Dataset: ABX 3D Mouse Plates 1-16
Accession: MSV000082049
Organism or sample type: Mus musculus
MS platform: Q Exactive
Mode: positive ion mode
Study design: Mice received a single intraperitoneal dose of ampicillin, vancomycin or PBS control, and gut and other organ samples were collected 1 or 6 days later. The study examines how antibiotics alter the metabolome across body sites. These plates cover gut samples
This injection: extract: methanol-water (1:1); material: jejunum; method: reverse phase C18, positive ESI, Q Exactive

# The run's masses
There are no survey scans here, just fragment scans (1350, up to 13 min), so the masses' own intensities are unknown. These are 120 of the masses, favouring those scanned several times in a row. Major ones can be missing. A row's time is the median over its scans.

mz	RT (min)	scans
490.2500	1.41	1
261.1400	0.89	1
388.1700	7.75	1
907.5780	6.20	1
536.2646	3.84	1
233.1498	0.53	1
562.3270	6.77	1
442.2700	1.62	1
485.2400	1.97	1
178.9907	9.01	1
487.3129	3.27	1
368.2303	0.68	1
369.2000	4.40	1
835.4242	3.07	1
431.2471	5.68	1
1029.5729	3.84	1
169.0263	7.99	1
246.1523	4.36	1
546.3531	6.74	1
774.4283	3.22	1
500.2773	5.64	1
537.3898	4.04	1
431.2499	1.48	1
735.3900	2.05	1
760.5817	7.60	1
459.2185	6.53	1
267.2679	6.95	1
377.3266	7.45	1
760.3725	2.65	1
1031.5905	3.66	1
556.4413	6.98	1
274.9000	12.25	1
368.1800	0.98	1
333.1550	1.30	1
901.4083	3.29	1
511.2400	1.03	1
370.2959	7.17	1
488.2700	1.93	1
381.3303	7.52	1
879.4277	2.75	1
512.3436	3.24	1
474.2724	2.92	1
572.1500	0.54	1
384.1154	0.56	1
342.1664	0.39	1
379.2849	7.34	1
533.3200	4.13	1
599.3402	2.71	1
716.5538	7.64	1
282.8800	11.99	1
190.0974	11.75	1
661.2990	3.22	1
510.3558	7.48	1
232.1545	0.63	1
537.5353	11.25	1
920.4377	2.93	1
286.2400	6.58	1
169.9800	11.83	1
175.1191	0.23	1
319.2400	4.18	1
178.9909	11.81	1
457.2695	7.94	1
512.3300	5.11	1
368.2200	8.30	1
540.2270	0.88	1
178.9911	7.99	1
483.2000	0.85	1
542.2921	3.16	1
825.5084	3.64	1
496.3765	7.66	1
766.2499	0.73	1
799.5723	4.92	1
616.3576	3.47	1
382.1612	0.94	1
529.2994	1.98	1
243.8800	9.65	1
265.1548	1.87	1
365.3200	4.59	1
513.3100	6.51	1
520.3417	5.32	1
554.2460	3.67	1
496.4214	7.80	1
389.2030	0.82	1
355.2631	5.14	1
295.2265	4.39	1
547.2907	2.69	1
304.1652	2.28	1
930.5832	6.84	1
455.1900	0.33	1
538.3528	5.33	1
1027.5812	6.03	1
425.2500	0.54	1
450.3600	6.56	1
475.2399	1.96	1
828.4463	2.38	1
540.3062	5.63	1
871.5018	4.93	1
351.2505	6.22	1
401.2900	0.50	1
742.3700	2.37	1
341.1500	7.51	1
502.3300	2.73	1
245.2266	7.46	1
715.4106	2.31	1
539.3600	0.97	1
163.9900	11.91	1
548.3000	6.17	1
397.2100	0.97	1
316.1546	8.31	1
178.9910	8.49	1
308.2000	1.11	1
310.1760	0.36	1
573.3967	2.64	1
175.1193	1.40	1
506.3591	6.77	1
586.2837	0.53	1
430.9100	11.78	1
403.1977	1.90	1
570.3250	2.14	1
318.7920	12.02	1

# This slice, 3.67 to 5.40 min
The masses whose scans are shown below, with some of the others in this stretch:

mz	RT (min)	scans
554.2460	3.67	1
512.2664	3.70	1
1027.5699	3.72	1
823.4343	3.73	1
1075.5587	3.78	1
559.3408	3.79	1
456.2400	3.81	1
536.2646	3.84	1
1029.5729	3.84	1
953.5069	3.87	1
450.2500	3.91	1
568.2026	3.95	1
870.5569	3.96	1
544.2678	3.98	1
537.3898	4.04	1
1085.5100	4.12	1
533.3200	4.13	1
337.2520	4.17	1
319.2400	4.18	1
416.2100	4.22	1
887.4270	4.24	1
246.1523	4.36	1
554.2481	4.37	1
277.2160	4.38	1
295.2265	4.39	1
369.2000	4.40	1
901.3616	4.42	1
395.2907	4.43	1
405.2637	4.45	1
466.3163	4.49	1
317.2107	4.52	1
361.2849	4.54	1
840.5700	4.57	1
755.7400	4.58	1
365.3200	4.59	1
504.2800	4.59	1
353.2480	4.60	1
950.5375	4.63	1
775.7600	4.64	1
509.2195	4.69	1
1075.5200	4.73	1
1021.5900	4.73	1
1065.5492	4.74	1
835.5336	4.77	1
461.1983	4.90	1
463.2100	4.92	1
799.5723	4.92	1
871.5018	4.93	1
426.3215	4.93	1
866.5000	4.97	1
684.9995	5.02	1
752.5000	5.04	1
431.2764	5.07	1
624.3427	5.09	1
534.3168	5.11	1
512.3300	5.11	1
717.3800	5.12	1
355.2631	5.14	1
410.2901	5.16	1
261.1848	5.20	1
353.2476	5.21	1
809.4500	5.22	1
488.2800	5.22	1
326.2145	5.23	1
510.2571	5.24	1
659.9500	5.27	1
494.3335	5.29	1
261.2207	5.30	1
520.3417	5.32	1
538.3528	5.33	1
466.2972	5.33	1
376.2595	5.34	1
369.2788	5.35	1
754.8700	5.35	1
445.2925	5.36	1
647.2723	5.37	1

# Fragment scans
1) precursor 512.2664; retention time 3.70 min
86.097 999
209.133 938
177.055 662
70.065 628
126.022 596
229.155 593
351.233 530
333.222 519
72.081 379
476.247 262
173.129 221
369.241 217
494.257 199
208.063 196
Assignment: Likely formula C26H41NO7S ([M+H]+, ion C26H42NO7S+). (p = 0.75). Class: Steroids and steroid derivatives.
Possible structures for C26H41NO7S [M+H]+ (probability): 0.11 CC(CCC(=O)NCCS(=O)(=O)O)C1CCC2C3C(O)CC4=CC(=O)CCC4(C)C3CC(O)C12C (in silico); 0.89 other
Fragment ions: 70.065 C4H8N+; 72.081 C4H10N+; 86.097 C5H12N+; 126.022 C2H8NO3S+; 177.055 C10H9O3+; 208.063 C7H14NO4S+; 209.133 C16H17+; 333.222 C24H29O+; 351.233 C24H31O2+; 369.241 C24H33O3+; 476.247 C26H38NO5S+ (loss of 2 H2O); 494.257 C26H40NO6S+ (loss of H2O)

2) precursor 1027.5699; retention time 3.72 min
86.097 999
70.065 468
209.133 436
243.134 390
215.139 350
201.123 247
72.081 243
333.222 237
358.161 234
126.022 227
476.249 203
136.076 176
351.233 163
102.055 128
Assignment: Small ions: 136.076 C8H10NO+, 102.055 C4H8NO2+, 86.097 C5H12N+, 72.081 C4H10N+, 70.065 C4H8N+.

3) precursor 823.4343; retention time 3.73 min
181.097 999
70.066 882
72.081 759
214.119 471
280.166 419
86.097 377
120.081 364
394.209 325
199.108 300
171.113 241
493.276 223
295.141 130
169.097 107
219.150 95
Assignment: Likely formula C41H58N8O10 ([M+H]+, ion C41H59N8O10+). (p = 0.82).
Fragment ions: 70.066 C4H8N+; 72.081 C4H10N+; 86.097 C5H12N+; 120.081 C8H10N+; 169.097 C8H13N2O2+; 171.113 C8H15N2O2+; 181.097 C9H13N2O2+; 199.108 C9H15N2O3+; 214.119 C9H16N3O3+; 219.150 C13H19N2O+; 280.166 C14H22N3O3+

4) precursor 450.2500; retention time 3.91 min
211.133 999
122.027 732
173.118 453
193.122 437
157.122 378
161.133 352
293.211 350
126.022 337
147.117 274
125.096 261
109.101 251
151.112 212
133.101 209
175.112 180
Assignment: Likely formula C21H39NO7S ([M+H]+, ion C21H40NO7S+). This scan alone may not settle the call. (p = 0.77).
Fragment ions: 109.101 C8H13+; 122.027 C3H8NO2S+; 125.096 C8H13O+; 126.022 C2H8NO3S+; 133.101 C10H13+; 147.117 C11H15+; 151.112 C10H15O+; 157.122 C9H17O2+; 161.133 C12H17+; 173.118 C9H17O3+; 175.112 C12H15O+; 193.122 C12H17O2+; 211.133 C12H19O3+; 293.211 C18H29O3+

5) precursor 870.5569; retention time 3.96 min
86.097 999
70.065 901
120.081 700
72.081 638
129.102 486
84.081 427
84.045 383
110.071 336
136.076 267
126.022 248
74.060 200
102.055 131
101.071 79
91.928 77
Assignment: Small ions: 136.076 C8H10NO+, 120.081 C8H10N+, 110.071 C5H8N3+, 102.055 C4H8NO2+, 101.071 C4H9N2O+, 86.097 C5H12N+, 84.081 C5H10N+, 84.045 C4H6NO+, 74.060 C3H8NO+, 72.081 C4H10N+, 70.065 C4H8N+.

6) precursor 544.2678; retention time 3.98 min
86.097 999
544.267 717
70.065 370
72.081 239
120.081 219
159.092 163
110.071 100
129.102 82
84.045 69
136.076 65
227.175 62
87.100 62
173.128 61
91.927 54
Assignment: Tentative composition C28H43KNO7+. This ion alone may not settle the call. (p = 0.54).
Fragment ions: 70.065 C4H8N+; 72.081 C4H10N+; 84.045 C4H6NO+; 86.097 C5H12N+; 120.081 C8H10N+; 136.076 C8H10NO+; 544.267 precursor

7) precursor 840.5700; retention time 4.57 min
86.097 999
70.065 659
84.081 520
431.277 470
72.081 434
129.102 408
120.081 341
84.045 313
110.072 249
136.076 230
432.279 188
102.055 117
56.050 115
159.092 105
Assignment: Small ions: 159.092 C10H11N2+, 136.076 C8H10NO+, 120.081 C8H10N+, 110.072 C5H8N3+, 102.055 C4H8NO2+, 86.097 C5H12N+, 84.081 C5H10N+, 84.045 C4H6NO+, 72.081 C4H10N+, 70.065 C4H8N+, 56.050 C3H6N+.

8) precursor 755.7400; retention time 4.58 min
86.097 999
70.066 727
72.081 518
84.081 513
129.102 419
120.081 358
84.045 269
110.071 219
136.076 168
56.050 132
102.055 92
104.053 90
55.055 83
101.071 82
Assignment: Small ions: 136.076 C8H10NO+, 120.081 C8H10N+, 110.071 C5H8N3+, 102.055 C4H8NO2+, 101.071 C4H9N2O+, 86.097 C5H12N+, 84.081 C5H10N+, 84.045 C4H6NO+, 72.081 C4H10N+, 70.066 C4H8N+, 56.050 C3H6N+, 55.055 C4H7+. Ranked ion formulas (unconfirmed): C50H95N2O2+, score 0.44.

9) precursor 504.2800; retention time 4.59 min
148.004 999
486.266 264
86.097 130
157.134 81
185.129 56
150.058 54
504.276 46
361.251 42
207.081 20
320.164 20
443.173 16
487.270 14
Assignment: Small ions: 157.134 C8H17N2O+, 86.097 C5H12N+.

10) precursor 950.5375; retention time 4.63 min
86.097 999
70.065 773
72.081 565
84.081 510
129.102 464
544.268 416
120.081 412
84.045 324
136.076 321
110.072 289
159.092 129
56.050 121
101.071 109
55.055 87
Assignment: Small ions: 159.092 C10H11N2+, 136.076 C8H10NO+, 120.081 C8H10N+, 110.072 C5H8N3+, 101.071 C4H9N2O+, 86.097 C5H12N+, 84.081 C5H10N+, 84.045 C4H6NO+, 72.081 C4H10N+, 70.065 C4H8N+, 56.050 C3H6N+, 55.055 C4H7+.

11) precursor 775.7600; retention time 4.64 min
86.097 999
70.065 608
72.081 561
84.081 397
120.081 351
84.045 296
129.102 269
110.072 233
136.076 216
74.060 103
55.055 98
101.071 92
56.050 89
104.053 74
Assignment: Small ions: 136.076 C8H10NO+, 120.081 C8H10N+, 110.072 C5H8N3+, 101.071 C4H9N2O+, 86.097 C5H12N+, 84.081 C5H10N+, 84.045 C4H6NO+, 74.060 C3H8NO+, 72.081 C4H10N+, 70.065 C4H8N+, 56.050 C3H6N+, 55.055 C4H7+.

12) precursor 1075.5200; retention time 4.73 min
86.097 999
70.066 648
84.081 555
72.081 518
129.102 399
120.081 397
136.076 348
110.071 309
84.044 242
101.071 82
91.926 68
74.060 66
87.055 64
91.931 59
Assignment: Small ions: 136.076 C8H10NO+, 120.081 C8H10N+, 110.071 C5H8N3+, 101.071 C4H9N2O+, 87.055 C3H7N2O+, 86.097 C5H12N+, 84.081 C5H10N+, 84.044 C4H6NO+, 74.060 C3H8NO+, 72.081 C4H10N+, 70.066 C4H8N+.

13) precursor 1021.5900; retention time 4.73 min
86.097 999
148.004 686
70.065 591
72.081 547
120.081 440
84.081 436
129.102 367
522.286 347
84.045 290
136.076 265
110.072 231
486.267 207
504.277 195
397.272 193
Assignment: Small ions: 120.081 C8H10N+, 110.072 C5H8N3+, 86.097 C5H12N+, 84.081 C5H10N+, 84.045 C4H6NO+, 72.081 C4H10N+, 70.065 C4H8N+.

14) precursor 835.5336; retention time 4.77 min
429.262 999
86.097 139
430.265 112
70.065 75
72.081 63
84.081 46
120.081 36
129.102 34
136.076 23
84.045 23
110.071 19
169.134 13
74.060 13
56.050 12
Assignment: Small ions: 86.097 C5H12N+, 72.081 C4H10N+, 70.065 C4H8N+.

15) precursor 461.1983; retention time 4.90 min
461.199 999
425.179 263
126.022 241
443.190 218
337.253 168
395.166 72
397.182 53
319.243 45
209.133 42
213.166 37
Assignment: Precursor loses H2O to 443.190, 2 H2O to 425.179, CH2O2 + H2O to 397.182.

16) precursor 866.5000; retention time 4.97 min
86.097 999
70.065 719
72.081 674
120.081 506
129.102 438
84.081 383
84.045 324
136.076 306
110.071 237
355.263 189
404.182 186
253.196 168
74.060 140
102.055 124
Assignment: Small ions: 136.076 C8H10NO+, 120.081 C8H10N+, 110.071 C5H8N3+, 102.055 C4H8NO2+, 86.097 C5H12N+, 84.081 C5H10N+, 84.045 C4H6NO+, 74.060 C3H8NO+, 72.081 C4H10N+, 70.065 C4H8N+.

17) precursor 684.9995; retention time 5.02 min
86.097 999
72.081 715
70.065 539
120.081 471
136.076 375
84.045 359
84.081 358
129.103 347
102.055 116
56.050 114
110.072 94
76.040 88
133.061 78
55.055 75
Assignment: Small ions: 136.076 C8H10NO+, 120.081 C8H10N+, 110.072 C5H8N3+, 102.055 C4H8NO2+, 86.097 C5H12N+, 84.081 C5H10N+, 84.045 C4H6NO+, 76.040 C2H6NO2+, 72.081 C4H10N+, 70.065 C4H8N+, 56.050 C3H6N+, 55.055 C4H7+.

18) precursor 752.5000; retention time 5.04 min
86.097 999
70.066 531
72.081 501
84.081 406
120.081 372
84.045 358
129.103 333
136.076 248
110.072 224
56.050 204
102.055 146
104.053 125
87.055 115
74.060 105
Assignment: Small ions: 120.081 C8H10N+, 110.072 C5H8N3+, 102.055 C4H8NO2+, 87.055 C3H7N2O+, 86.097 C5H12N+, 84.081 C5H10N+, 84.045 C4H6NO+, 74.060 C3H8NO+, 72.081 C4H10N+, 70.066 C4H8N+, 56.050 C3H6N+.

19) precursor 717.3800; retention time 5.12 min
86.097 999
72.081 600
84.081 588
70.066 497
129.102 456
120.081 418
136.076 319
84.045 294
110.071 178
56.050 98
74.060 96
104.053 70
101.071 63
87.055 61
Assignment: Small ions: 136.076 C8H10NO+, 120.081 C8H10N+, 110.071 C5H8N3+, 101.071 C4H9N2O+, 87.055 C3H7N2O+, 86.097 C5H12N+, 84.081 C5H10N+, 84.045 C4H6NO+, 74.060 C3H8NO+, 72.081 C4H10N+, 70.066 C4H8N+, 56.050 C3H6N+.

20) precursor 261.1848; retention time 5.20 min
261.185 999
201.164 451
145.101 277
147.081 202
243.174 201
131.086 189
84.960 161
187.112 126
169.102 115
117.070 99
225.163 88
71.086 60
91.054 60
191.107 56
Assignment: Tentatively the lipid FA 17:4;O (C17H26O3, [M+H-H2O]+). (p = 0.50).
Fragment ions: 71.086 C5H11+; 91.054 C7H7+; 117.070 C9H9+; 131.086 C10H11+; 145.101 C11H13+; 147.081 C10H11O+; 187.112 C13H15O+ (loss of C4H10O); 191.107 C12H15O2+ (loss of C5H10); 201.164 C15H21+ (loss of C2H4O2); 225.163 C17H21+ (loss of 2 H2O); 243.174 C17H23O+ (loss of H2O); 261.185 precursor

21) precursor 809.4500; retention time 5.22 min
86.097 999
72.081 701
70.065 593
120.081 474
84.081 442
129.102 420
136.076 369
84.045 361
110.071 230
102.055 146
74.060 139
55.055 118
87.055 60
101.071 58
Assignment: Small ions: 136.076 C8H10NO+, 120.081 C8H10N+, 110.071 C5H8N3+, 102.055 C4H8NO2+, 101.071 C4H9N2O+, 87.055 C3H7N2O+, 86.097 C5H12N+, 84.081 C5H10N+, 84.045 C4H6NO+, 74.060 C3H8NO+, 72.081 C4H10N+, 70.065 C4H8N+, 55.055 C4H7+.

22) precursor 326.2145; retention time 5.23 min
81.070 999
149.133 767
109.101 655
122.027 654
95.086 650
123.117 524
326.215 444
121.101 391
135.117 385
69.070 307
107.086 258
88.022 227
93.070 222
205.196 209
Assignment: Likely S-farnesylcysteine, CC(C)=CCCC(C)=CCCC(C)=CCSCC(N)C(=O)O (C18H31NO2S, [M+H]+). (p = 0.70). Class: Prenol lipids.
Possible structures for C18H31NO2S [M+H]+ (probability): 0.70 S-farnesylcysteine, CC(C)=CCCC(C)=CCCC(C)=CCSCC(N)C(=O)O; 0.08 CC(C)=CCCC(C)=CCCC(C)=CCNC(CS)C(=O)O; 0.22 other
Fragment ions: 69.070 C5H9+ (*CC=C(C)C); 81.070 C6H9+; 88.022 C3H6NS+; 93.070 C7H9+; 95.086 C7H11+; 107.086 C8H11+; 109.101 C8H13+; 121.101 C9H13+; 122.027 C3H8NO2S+; 123.117 C9H15+ (*C=C(C)CCC=C(C)C); 135.117 C10H15+; 149.133 C11H17+; 205.196 C15H25+ (*CC=C(C)CCC=C(C)CCC=C(C)C); 326.215 precursor

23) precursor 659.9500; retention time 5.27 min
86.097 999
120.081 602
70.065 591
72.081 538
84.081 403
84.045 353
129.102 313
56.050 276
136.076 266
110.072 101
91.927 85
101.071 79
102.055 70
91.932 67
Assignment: Small ions: 136.076 C8H10NO+, 120.081 C8H10N+, 110.072 C5H8N3+, 102.055 C4H8NO2+, 101.071 C4H9N2O+, 86.097 C5H12N+, 84.081 C5H10N+, 84.045 C4H6NO+, 72.081 C4H10N+, 70.065 C4H8N+, 56.050 C3H6N+.

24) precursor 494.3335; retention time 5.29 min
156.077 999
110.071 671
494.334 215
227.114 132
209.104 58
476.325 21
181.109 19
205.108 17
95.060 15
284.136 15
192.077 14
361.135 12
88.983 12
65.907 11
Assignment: Tentatively CCCCCCCCCCCCCC(=O)NCC(=O)NC(C)C(=O)NC(Cc1cnc[nH]1)C(=O)O or a related isomer (C25H43N5O5, [M+H]+). (p = 0.66). Class: Polypeptides.
Fragment ions: 110.071 C5H8N3+; 156.077 C6H10N3O2+; 209.104 C9H13N4O2+; 227.114 C9H15N4O3+; 494.334 precursor

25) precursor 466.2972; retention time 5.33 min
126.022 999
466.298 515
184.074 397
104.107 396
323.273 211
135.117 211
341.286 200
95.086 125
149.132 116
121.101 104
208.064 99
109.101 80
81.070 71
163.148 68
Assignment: Small ions: 163.148 C12H19+, 149.132 C11H17+, 135.117 C10H15+, 121.101 C9H13+, 109.101 C8H13+, 104.107 C5H14NO+, 95.086 C7H11+, 81.070 C6H9+.

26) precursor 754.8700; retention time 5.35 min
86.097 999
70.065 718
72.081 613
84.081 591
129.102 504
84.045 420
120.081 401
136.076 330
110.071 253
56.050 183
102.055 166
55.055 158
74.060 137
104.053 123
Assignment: Small ions: 136.076 C8H10NO+, 120.081 C8H10N+, 110.071 C5H8N3+, 102.055 C4H8NO2+, 86.097 C5H12N+, 84.081 C5H10N+, 84.045 C4H6NO+, 74.060 C3H8NO+, 72.081 C4H10N+, 70.065 C4H8N+, 56.050 C3H6N+, 55.055 C4H7+.

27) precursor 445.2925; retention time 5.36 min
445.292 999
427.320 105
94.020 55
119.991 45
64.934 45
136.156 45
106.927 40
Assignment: Tentative composition C25H42NaO5+. This ion alone may not settle the call.

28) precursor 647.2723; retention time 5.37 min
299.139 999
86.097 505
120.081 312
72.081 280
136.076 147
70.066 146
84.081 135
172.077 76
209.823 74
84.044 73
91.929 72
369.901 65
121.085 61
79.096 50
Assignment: Small ions: 136.076 C8H10NO+, 120.081 C8H10N+, 86.097 C5H12N+, 84.081 C5H10N+, 84.044 C4H6NO+, 72.081 C4H10N+, 70.066 C4H8N+.

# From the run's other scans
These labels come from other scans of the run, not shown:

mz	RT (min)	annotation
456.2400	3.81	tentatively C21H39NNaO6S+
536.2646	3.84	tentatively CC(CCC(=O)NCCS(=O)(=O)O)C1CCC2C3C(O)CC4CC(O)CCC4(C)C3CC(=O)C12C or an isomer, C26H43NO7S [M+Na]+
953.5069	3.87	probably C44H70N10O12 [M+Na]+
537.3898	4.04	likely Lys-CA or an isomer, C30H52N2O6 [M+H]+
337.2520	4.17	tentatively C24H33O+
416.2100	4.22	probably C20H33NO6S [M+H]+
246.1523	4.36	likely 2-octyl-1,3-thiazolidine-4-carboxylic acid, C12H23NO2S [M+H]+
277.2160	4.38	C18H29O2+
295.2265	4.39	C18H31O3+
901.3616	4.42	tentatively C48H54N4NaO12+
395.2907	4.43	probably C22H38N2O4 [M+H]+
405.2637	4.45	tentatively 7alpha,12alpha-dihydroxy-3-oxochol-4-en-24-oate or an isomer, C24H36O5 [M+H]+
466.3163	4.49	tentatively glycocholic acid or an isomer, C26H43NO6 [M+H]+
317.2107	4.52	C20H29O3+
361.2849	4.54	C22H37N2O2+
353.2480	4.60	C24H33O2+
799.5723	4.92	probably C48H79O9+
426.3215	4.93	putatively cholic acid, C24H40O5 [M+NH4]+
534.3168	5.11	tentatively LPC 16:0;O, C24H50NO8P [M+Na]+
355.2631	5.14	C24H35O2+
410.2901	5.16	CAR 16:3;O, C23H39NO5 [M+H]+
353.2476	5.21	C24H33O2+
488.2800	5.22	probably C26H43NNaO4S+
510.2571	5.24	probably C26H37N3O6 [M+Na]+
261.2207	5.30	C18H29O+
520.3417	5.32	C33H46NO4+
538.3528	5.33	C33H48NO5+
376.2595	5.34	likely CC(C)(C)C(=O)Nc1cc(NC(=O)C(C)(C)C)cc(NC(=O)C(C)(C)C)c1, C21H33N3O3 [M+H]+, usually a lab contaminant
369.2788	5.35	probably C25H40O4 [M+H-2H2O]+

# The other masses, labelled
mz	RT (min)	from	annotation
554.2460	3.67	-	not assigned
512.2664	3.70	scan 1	probably C26H41NO7S [M+H]+
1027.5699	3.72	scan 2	not assigned
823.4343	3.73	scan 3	probably C41H58N8O10 [M+H]+
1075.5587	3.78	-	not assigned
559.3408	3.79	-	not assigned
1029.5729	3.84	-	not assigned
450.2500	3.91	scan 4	probably C21H39NO7S [M+H]+
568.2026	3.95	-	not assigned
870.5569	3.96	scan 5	not assigned
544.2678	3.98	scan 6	tentatively C28H43KNO7+
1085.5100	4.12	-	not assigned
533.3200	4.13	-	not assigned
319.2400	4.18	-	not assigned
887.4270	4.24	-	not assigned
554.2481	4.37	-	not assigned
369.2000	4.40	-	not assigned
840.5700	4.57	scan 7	not assigned
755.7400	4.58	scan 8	not assigned
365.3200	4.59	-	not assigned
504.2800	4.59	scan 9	not assigned
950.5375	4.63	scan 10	not assigned
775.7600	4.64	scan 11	not assigned
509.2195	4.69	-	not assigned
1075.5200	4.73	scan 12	not assigned
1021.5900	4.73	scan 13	not assigned
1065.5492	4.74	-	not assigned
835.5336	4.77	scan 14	not assigned
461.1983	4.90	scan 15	not assigned
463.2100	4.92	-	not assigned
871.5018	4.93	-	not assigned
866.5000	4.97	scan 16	not assigned
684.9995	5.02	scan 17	not assigned
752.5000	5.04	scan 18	not assigned
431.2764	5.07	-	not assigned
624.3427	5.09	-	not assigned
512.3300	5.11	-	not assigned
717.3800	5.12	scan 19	not assigned
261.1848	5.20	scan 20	tentatively FA 17:4;O, C17H26O3 [M+H-H2O]+
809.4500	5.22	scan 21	not assigned
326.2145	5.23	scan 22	likely S-farnesylcysteine, C18H31NO2S [M+H]+
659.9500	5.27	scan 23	not assigned
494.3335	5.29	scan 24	tentatively CCCCCCCCCCCCCC(=O)NCC(=O)NC(C)C(=O)NC(Cc1cnc[nH]1)C(=O)O or an isomer, C25H43N5O5 [M+H]+
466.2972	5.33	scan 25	not assigned
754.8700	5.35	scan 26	not assigned
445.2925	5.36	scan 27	tentatively C25H42NaO5+
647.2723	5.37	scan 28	not assigned